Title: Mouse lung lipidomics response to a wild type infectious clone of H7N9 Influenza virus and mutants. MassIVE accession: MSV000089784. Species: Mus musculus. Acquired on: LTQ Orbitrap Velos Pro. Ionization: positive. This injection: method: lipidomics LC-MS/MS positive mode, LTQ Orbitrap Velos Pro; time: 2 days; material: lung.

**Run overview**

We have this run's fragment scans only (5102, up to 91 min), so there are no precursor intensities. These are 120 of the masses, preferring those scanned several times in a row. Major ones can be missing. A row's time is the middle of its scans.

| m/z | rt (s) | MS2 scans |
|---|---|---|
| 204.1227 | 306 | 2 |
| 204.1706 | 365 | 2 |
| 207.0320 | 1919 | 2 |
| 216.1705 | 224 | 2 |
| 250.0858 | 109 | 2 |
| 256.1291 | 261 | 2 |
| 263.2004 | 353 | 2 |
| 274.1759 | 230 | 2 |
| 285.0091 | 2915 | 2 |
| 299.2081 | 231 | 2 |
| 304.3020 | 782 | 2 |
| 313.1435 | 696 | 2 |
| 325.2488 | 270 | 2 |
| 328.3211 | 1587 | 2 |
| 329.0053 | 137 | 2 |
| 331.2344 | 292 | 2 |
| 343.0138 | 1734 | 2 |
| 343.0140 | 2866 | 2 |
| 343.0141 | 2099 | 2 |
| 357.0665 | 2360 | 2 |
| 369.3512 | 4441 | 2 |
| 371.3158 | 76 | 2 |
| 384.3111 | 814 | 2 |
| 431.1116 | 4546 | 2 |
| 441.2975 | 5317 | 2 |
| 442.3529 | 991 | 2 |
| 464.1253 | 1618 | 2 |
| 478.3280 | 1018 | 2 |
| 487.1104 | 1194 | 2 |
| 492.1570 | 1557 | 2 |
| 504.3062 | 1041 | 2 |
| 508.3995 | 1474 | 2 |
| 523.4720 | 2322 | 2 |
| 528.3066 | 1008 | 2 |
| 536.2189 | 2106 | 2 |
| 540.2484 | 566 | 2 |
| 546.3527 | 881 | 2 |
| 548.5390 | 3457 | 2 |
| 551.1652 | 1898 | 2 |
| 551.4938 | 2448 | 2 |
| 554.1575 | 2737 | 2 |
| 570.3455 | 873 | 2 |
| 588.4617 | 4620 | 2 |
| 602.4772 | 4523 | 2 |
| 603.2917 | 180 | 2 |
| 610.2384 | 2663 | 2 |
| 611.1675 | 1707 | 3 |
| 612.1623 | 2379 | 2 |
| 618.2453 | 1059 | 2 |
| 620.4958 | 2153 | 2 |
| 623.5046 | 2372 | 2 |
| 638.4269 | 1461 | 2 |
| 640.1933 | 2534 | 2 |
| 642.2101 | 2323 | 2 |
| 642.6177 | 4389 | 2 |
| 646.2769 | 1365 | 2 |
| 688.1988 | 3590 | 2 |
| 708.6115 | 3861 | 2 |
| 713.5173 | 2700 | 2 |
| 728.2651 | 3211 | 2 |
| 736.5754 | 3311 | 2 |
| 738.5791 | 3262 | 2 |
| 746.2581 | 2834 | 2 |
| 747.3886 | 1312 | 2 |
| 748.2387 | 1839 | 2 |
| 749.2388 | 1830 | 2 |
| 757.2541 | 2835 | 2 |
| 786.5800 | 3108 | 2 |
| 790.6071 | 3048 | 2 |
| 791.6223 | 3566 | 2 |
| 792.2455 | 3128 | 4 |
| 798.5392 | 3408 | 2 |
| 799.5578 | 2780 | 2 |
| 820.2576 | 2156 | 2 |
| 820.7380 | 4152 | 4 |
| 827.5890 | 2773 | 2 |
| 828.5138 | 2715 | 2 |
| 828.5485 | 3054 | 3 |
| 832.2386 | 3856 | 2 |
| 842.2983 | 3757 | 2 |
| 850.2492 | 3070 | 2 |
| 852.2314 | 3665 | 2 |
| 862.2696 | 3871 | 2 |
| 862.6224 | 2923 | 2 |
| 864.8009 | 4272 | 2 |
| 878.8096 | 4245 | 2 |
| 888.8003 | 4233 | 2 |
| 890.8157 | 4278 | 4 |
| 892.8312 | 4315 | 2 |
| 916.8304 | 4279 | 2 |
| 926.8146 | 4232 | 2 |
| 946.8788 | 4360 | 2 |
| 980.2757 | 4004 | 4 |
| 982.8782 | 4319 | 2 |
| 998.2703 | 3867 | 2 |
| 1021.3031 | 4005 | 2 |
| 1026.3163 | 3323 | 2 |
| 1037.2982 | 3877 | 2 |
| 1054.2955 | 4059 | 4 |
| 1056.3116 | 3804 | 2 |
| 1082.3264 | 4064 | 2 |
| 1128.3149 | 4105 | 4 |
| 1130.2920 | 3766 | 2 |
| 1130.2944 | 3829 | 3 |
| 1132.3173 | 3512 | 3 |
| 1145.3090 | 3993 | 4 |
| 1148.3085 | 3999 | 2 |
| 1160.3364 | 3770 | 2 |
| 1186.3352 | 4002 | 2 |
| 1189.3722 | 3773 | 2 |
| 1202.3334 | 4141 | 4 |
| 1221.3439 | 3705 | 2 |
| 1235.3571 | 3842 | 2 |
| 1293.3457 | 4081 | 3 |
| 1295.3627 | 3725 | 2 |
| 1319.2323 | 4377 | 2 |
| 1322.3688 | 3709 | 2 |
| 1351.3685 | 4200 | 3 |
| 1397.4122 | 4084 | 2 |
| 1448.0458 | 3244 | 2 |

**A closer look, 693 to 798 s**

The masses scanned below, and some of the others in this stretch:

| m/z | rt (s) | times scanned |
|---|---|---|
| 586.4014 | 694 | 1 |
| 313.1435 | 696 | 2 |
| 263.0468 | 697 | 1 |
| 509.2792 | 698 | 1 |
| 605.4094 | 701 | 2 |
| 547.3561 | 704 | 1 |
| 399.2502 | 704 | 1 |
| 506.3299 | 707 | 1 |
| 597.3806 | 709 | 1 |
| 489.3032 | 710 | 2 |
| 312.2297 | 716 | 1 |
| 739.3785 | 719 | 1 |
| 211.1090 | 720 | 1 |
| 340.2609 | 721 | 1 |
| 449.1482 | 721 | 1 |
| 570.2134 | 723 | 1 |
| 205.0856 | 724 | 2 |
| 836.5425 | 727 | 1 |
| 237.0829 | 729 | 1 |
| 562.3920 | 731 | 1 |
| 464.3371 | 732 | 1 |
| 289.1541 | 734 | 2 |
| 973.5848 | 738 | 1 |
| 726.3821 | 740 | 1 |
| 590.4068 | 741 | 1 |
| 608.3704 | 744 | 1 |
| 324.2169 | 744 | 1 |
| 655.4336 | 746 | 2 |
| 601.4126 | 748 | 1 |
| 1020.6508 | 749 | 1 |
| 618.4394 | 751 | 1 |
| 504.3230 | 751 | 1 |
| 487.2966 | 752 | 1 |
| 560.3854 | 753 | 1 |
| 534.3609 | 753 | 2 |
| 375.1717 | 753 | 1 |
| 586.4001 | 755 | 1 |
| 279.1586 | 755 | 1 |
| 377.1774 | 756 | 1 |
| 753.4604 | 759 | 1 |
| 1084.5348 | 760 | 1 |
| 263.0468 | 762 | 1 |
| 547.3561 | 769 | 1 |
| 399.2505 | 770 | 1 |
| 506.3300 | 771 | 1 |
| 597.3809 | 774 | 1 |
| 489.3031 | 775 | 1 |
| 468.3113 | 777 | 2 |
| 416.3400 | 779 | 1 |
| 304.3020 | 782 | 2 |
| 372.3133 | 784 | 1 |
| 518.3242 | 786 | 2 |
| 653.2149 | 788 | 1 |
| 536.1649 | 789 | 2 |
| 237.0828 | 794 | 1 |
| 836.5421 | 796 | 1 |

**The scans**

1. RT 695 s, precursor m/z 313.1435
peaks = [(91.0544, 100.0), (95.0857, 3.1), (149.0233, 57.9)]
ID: Benzyl butyl phthalate, CCCCOC(=O)c1ccccc1C(=O)OCc1ccccc1 or a close isomer (C19H20O4, [M+H]+). Class: Benzene and substituted derivatives.
Assigned peaks:
  149.0233 = C8H5O3+
  91.0544 = C7H7+

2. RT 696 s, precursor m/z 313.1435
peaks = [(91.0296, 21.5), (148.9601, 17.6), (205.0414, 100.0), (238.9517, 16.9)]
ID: The ion is C19H21O4+. This scan alone may not settle the call. Much of the strong signal is not assigned to this ion.

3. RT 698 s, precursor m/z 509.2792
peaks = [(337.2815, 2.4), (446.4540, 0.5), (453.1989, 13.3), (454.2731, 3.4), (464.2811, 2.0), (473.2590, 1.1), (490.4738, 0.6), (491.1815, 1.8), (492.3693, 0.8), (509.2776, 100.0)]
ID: The ion is C29H43NaO4P+. Another ion of the same compound would help confirm this.

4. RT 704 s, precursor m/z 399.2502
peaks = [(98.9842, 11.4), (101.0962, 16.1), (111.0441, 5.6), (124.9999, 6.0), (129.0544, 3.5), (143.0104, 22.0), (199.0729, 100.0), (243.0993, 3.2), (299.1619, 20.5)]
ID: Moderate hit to Tri(butoxyethyl)phosphate, CCCCOCCOP(=O)(OCCOCCCC)OCCOCCCC; C18H39O7P as [M+H]+. The formula is firmer than the structure. (Organic acids and derivatives > Organic phosphoric acids and derivatives).
Assigned peaks:
  299.1619 = C12H28O6P+
  243.0993 = C8H20O6P+
  199.0729 = C6H16O5P+
  143.0104 = C2H8O5P+
  124.9999 = C2H6O4P+
  101.0962 = C6H13O+
  98.9842 = H4O4P+

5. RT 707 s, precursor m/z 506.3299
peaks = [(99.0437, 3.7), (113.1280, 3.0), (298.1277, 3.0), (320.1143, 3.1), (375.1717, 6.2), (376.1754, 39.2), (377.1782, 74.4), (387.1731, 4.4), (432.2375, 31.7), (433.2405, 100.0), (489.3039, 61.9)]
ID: Neutral losses: NH3 to 489.3039. Ranked ion formulas (unconfirmed): C29H48NO4S+ 0.28. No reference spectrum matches.

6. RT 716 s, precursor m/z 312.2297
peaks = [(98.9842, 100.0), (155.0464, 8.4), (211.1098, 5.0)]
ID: Likely formula C14H31O4P ([M+NH4]+, ion C14H35NO4P+). Class: Organic phosphoric acids and derivatives.
Chance of each structure for C14H31O4P [M+NH4]+:
  dibutyl hexyl phosphate, CCCCCCOP(=O)(OCCCC)OCCCC: 0.11
  butyl ethyl octyl phosphate, CCCCCCCCOP(=O)(OCC)OCCCC: 0.04
  something else: 0.85
Assigned peaks:
  211.1098 = C8H20O4P+
  155.0464 = C4H12O4P+
  98.9842 = H4O4P+

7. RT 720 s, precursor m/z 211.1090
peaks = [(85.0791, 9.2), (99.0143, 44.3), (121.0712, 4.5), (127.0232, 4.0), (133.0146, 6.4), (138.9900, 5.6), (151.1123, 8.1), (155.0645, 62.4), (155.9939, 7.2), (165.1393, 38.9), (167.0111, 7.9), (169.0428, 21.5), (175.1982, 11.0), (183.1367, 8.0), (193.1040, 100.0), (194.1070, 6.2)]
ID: Formula: undetermined. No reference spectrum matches.

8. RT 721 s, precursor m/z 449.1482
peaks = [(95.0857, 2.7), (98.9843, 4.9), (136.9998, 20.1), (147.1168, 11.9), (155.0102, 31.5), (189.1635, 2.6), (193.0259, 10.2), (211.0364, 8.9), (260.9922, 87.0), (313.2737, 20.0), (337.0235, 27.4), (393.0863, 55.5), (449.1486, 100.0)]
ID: Neutral losses: C4H8 to 393.0863. Small ions: 147.1168 C11H15+. Ranked ion formulas (unconfirmed): C19H31O8P2+ 0.33; C24H27NaO5P+ 0.14. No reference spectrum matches.

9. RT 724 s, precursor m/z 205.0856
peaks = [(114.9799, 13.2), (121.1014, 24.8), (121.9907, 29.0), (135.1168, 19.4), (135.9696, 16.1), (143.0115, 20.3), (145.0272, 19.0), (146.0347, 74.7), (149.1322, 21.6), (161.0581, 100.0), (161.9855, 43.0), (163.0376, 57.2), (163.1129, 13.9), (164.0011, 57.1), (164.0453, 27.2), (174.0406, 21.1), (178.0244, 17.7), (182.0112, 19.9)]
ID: Tentative composition C12H13O3+. This spectrum alone may not be enough to confirm it.

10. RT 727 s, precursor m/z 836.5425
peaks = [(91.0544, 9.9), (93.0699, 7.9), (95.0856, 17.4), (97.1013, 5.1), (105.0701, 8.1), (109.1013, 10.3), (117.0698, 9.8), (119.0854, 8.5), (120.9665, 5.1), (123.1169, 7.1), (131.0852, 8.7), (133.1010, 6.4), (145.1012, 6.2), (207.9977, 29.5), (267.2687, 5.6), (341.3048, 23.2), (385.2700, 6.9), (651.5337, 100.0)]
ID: Fragments are those of a phosphatidylserine. Mass fits PS 40:6, C46H78NO10P, as [M+H]+. Sum composition; the individual chains are not resolved.
Assigned peaks:
  385.2700 = C18H42O6P+
  341.3048 = C21H41O3+
  267.2687 = C18H35O+
  145.1012 = C11H13+
  133.1010 = C10H13+
  131.0852 = C10H11+
  123.1169 = C9H15+
  119.0854 = C9H11+
  117.0698 = C9H9+
  109.1013 = C8H13+
  105.0701 = C8H9+
  97.1013 = C7H13+
  95.0856 = C7H11+
  93.0699 = C7H9+
  91.0544 = C7H7+

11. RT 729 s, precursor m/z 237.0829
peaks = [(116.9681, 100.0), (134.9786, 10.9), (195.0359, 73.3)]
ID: Reads as inorganic or metal-containing ion.

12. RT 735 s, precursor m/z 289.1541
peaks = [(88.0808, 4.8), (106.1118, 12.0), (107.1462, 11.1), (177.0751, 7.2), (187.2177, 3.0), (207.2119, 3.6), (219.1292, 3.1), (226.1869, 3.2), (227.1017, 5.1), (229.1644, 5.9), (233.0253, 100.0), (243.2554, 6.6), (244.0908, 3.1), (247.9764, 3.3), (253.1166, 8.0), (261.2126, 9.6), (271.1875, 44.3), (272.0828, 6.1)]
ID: Tentative composition C12H27NaO4P+. This scan alone may not settle the call. Much of the strong signal is not assigned to this ion.

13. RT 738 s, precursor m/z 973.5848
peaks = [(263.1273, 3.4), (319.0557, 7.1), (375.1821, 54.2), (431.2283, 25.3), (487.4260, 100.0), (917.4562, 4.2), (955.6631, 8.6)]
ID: Tentative composition C58H87O8P2+. Another ion of the same compound would help confirm this.
Assigned peaks:
  487.4260 = C29H60O3P+

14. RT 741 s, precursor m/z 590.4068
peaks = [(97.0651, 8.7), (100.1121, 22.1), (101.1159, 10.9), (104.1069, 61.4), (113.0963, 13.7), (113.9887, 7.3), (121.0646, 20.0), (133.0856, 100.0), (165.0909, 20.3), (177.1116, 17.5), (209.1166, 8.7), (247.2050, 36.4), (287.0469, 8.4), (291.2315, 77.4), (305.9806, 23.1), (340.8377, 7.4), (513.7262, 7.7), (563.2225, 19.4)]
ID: Small ions: 113.0963 C7H13O+, 104.1069 C5H14NO+, 100.1121 C6H14N+, 97.0651 C6H9O+. Often a marker: 104.1069 (choline); isomers are possible. Ranked ion formulas (unconfirmed): C31H60NO7S+ 0.20. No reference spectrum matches.

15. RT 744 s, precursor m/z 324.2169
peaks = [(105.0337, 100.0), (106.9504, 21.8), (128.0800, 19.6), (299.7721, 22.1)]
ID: Tentative composition C18H30NO4+.
Assigned peaks:
  105.0337 = C7H5O+

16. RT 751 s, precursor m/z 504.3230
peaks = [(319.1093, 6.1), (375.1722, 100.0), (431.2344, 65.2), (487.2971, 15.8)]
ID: Tentative composition C29H47NO4P+.
Chance of each structure for C29H43O4P [M+NH4]+:
  CC(C)(C)c1cc2c(c(C(C)(C)C)c1)OP(=O)(O)Oc1c(cc(C(C)(C)C)cc1C(C)(C)C)C2: 0.46
  something else: 0.54
Assigned peaks:
  487.2971 = C29H44O4P+ loss of NH3
  431.2344 = C25H36O4P+ loss of C4H11N
  375.1722 = C21H28O4P+
  319.1093 = C17H20O4P+

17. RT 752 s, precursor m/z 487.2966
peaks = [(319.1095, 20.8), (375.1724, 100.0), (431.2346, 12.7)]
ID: Likely formula C29H43O4P ([M+H]+, ion C29H44O4P+). Class: Organic phosphoric acids and derivatives.
Chance of each structure for C29H43O4P [M+H]+:
  CC(C)(C)c1cc2c(c(C(C)(C)C)c1)OP(=O)(O)Oc1c(cc(C(C)(C)C)cc1C(C)(C)C)C2: 0.52
  CC(C)(C)c1ccc2c(C(C)(C)C)c1Cc1c(C(C)(C)C)ccc(c1C(C)(C)C)OP(=O)(O)O2: 0.04
  COP1(=O)Oc2c(cc(C(C)(C)C)cc2C(C)(C)C)-c2cc(C(C)(C)C)cc(C(C)(C)C)c2O1: 0.04
  CC(C)(C)c1cc2c(c(C(C)(C)C)c1)Cc1c(cc(C(C)(C)C)cc1C(C)(C)C)OP(=O)(O)O2: 0.04
  something else: 0.36
Assigned peaks:
  431.2346 = C25H36O4P+ loss of C4H8
  375.1724 = C21H28O4P+
  319.1095 = C17H20O4P+

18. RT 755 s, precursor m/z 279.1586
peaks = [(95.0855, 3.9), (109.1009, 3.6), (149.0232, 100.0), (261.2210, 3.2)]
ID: Likely formula C16H22O4 ([M+H]+, ion C16H23O4+). Class: Benzene and substituted derivatives.
Assigned peaks:
  149.0232 = C8H5O3+

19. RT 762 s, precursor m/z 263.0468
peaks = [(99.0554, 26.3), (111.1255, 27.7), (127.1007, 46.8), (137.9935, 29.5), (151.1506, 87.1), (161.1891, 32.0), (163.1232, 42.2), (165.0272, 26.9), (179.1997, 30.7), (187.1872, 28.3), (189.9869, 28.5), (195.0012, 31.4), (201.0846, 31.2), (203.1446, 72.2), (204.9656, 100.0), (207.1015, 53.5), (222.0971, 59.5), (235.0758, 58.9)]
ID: Small ions: 99.0554 C4H7N2O+. Formula: undetermined. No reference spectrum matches.

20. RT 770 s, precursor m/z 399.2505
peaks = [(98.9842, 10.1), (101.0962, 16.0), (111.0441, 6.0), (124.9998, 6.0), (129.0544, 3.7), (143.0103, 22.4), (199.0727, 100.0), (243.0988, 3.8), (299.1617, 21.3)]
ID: Level 3: C18H39O7P | [M+H]+ | Tri(butoxyethyl)phosphate or isomer | C(COP(=O)(OCCOCCCC)OCCOCCCC)OCCCC. Belongs to Organic acids and derivatives > Organic phosphoric acids and derivatives.
Assigned peaks:
  299.1617 = C12H28O6P+
  243.0988 = C8H20O6P+
  199.0727 = C6H16O5P+
  143.0103 = C2H8O5P+
  124.9998 = C2H6O4P+
  101.0962 = C6H13O+
  98.9842 = H4O4P+

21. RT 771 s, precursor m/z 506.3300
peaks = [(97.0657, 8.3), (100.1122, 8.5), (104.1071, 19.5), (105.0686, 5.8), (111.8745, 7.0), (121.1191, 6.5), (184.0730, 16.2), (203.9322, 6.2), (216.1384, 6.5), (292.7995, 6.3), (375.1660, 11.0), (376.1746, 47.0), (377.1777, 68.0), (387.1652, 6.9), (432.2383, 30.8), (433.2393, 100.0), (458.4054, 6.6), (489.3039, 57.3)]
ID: Neutral losses: NH3 to 489.3039. Small ions: 104.1071 C5H14NO+, 100.1122 C6H14N+. Often a marker: 104.1071 (choline); isomers are possible. Ranked ion formulas (unconfirmed): C29H48NO4S+ 0.25. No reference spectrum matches.

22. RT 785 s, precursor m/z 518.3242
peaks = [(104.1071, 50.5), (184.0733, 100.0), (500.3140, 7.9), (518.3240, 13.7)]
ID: LPC 18:3, C26H48NO7P, [M+H]+; lysophosphatidylcholine by its class-specific fragments. Double-bond position and branching are not determined.
Assigned peaks:
  518.3240 = C26H49NO7P+ precursor
  500.3140 = C26H47NO6P+ loss of H2O
  184.0733 = C5H15NO4P+
  104.1071 = C5H14NO+

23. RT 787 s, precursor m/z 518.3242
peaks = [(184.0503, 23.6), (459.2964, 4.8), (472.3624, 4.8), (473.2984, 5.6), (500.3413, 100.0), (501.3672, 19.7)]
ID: The ion is C26H49NO7P+. This scan alone may not settle the call. Much of the strong signal is not assigned to this ion.

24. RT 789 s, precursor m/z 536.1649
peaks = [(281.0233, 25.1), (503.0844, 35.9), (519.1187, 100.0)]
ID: Reads as siloxane background ion. This scan alone may not settle the call.

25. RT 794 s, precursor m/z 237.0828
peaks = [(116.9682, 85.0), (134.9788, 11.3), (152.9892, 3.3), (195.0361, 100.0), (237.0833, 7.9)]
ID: Reads as inorganic or metal-containing ion.

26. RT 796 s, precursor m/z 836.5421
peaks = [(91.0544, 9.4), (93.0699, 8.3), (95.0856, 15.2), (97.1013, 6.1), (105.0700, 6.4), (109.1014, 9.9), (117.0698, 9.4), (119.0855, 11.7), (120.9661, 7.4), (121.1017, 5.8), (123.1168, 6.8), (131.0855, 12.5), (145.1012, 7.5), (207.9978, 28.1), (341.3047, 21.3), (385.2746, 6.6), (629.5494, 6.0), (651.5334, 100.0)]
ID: [M+H]+ of PS 40:6, C46H78NO10P (rule-based lipid annotation). Only the total of carbons and double bonds is known.
Assigned peaks:
  629.5494 = C41H73O4+
  385.2746 = C25H37O3+
  341.3047 = C21H41O3+
  145.1012 = C11H13+
  131.0855 = C10H11+
  123.1168 = C9H15+
  121.1017 = C9H13+
  119.0855 = C9H11+
  117.0698 = C9H9+
  109.1014 = C8H13+
  105.0700 = C8H9+
  97.1013 = C7H13+
  95.0856 = C7H11+
  93.0699 = C7H9+
  91.0544 = C7H7+

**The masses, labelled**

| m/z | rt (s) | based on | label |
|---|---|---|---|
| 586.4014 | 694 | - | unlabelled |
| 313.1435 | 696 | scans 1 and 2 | Benzyl butyl phthalate or an isomer, C19H20O4 [M+H]+, usually a lab contaminant |
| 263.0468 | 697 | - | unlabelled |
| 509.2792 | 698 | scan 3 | probably C29H43NaO4P+ |
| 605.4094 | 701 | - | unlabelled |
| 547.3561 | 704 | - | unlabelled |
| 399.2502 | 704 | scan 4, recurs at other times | tentatively Tri(butoxyethyl)phosphate or an isomer, C18H39O7P [M+H]+, usually a lab contaminant (perhaps background, or a peak's tail) |
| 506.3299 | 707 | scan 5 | unlabelled |
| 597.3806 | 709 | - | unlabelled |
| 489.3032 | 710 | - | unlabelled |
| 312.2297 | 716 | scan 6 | probably C14H31O4P [M+NH4]+ |
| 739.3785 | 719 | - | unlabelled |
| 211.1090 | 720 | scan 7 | unlabelled |
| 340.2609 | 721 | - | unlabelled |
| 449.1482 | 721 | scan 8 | unlabelled |
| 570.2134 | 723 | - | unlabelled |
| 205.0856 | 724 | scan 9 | tentatively C12H13O3+ |
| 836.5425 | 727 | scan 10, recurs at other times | PS 40:6, C46H78NO10P [M+H]+ (perhaps background, or a peak's tail) |
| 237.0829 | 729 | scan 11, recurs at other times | probably an inorganic or metal-containing ion (perhaps background, or a peak's tail) |
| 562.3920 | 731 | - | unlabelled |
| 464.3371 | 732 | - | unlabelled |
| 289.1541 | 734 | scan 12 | tentatively C12H27NaO4P+ (the spectrum may be mixed) |
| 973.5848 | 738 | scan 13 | tentatively C58H87O8P2+ |
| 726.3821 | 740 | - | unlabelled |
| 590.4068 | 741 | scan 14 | unlabelled |
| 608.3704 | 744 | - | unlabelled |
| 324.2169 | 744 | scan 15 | tentatively C18H30NO4+ |
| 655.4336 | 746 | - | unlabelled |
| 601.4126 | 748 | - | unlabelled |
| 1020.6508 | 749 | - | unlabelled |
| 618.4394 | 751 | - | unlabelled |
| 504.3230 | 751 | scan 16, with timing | probably [M+NH4]+ of the molecule that gives 487.2966 (C29H43O4P) |
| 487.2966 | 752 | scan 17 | probably C29H43O4P [M+H]+ |
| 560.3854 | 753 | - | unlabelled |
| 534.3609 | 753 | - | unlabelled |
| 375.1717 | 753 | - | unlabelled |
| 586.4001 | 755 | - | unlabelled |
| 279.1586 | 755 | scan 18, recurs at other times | probably C16H22O4 [M+H]+ (perhaps background, or a peak's tail) |
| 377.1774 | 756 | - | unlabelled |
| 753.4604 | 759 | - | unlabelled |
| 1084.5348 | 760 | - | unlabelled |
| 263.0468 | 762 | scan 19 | unlabelled |
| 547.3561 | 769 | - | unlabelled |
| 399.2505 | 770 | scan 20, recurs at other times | tentatively Tri(butoxyethyl)phosphate or an isomer, C18H39O7P [M+H]+, usually a lab contaminant (perhaps background, or a peak's tail) |
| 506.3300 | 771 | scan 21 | unlabelled |
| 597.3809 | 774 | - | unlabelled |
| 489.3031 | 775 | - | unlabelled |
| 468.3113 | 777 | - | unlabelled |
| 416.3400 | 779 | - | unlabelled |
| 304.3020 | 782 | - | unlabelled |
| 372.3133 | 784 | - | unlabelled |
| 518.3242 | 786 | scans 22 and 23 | LPC 18:3, C26H48NO7P [M+H]+ |
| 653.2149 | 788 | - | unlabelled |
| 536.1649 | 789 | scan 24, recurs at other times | probably a siloxane background ion (perhaps background, or a peak's tail) |
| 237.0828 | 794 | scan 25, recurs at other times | probably an inorganic or metal-containing ion (perhaps background, or a peak's tail) |
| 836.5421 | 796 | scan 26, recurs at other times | PS 40:6, C46H78NO10P [M+H]+ (perhaps background, or a peak's tail) |

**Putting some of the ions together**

- At 752 s, 2 masses probably come from one molecule, C29H43O4P: 487.2966 [M+H]+ and 504.3230 [M+NH4]+.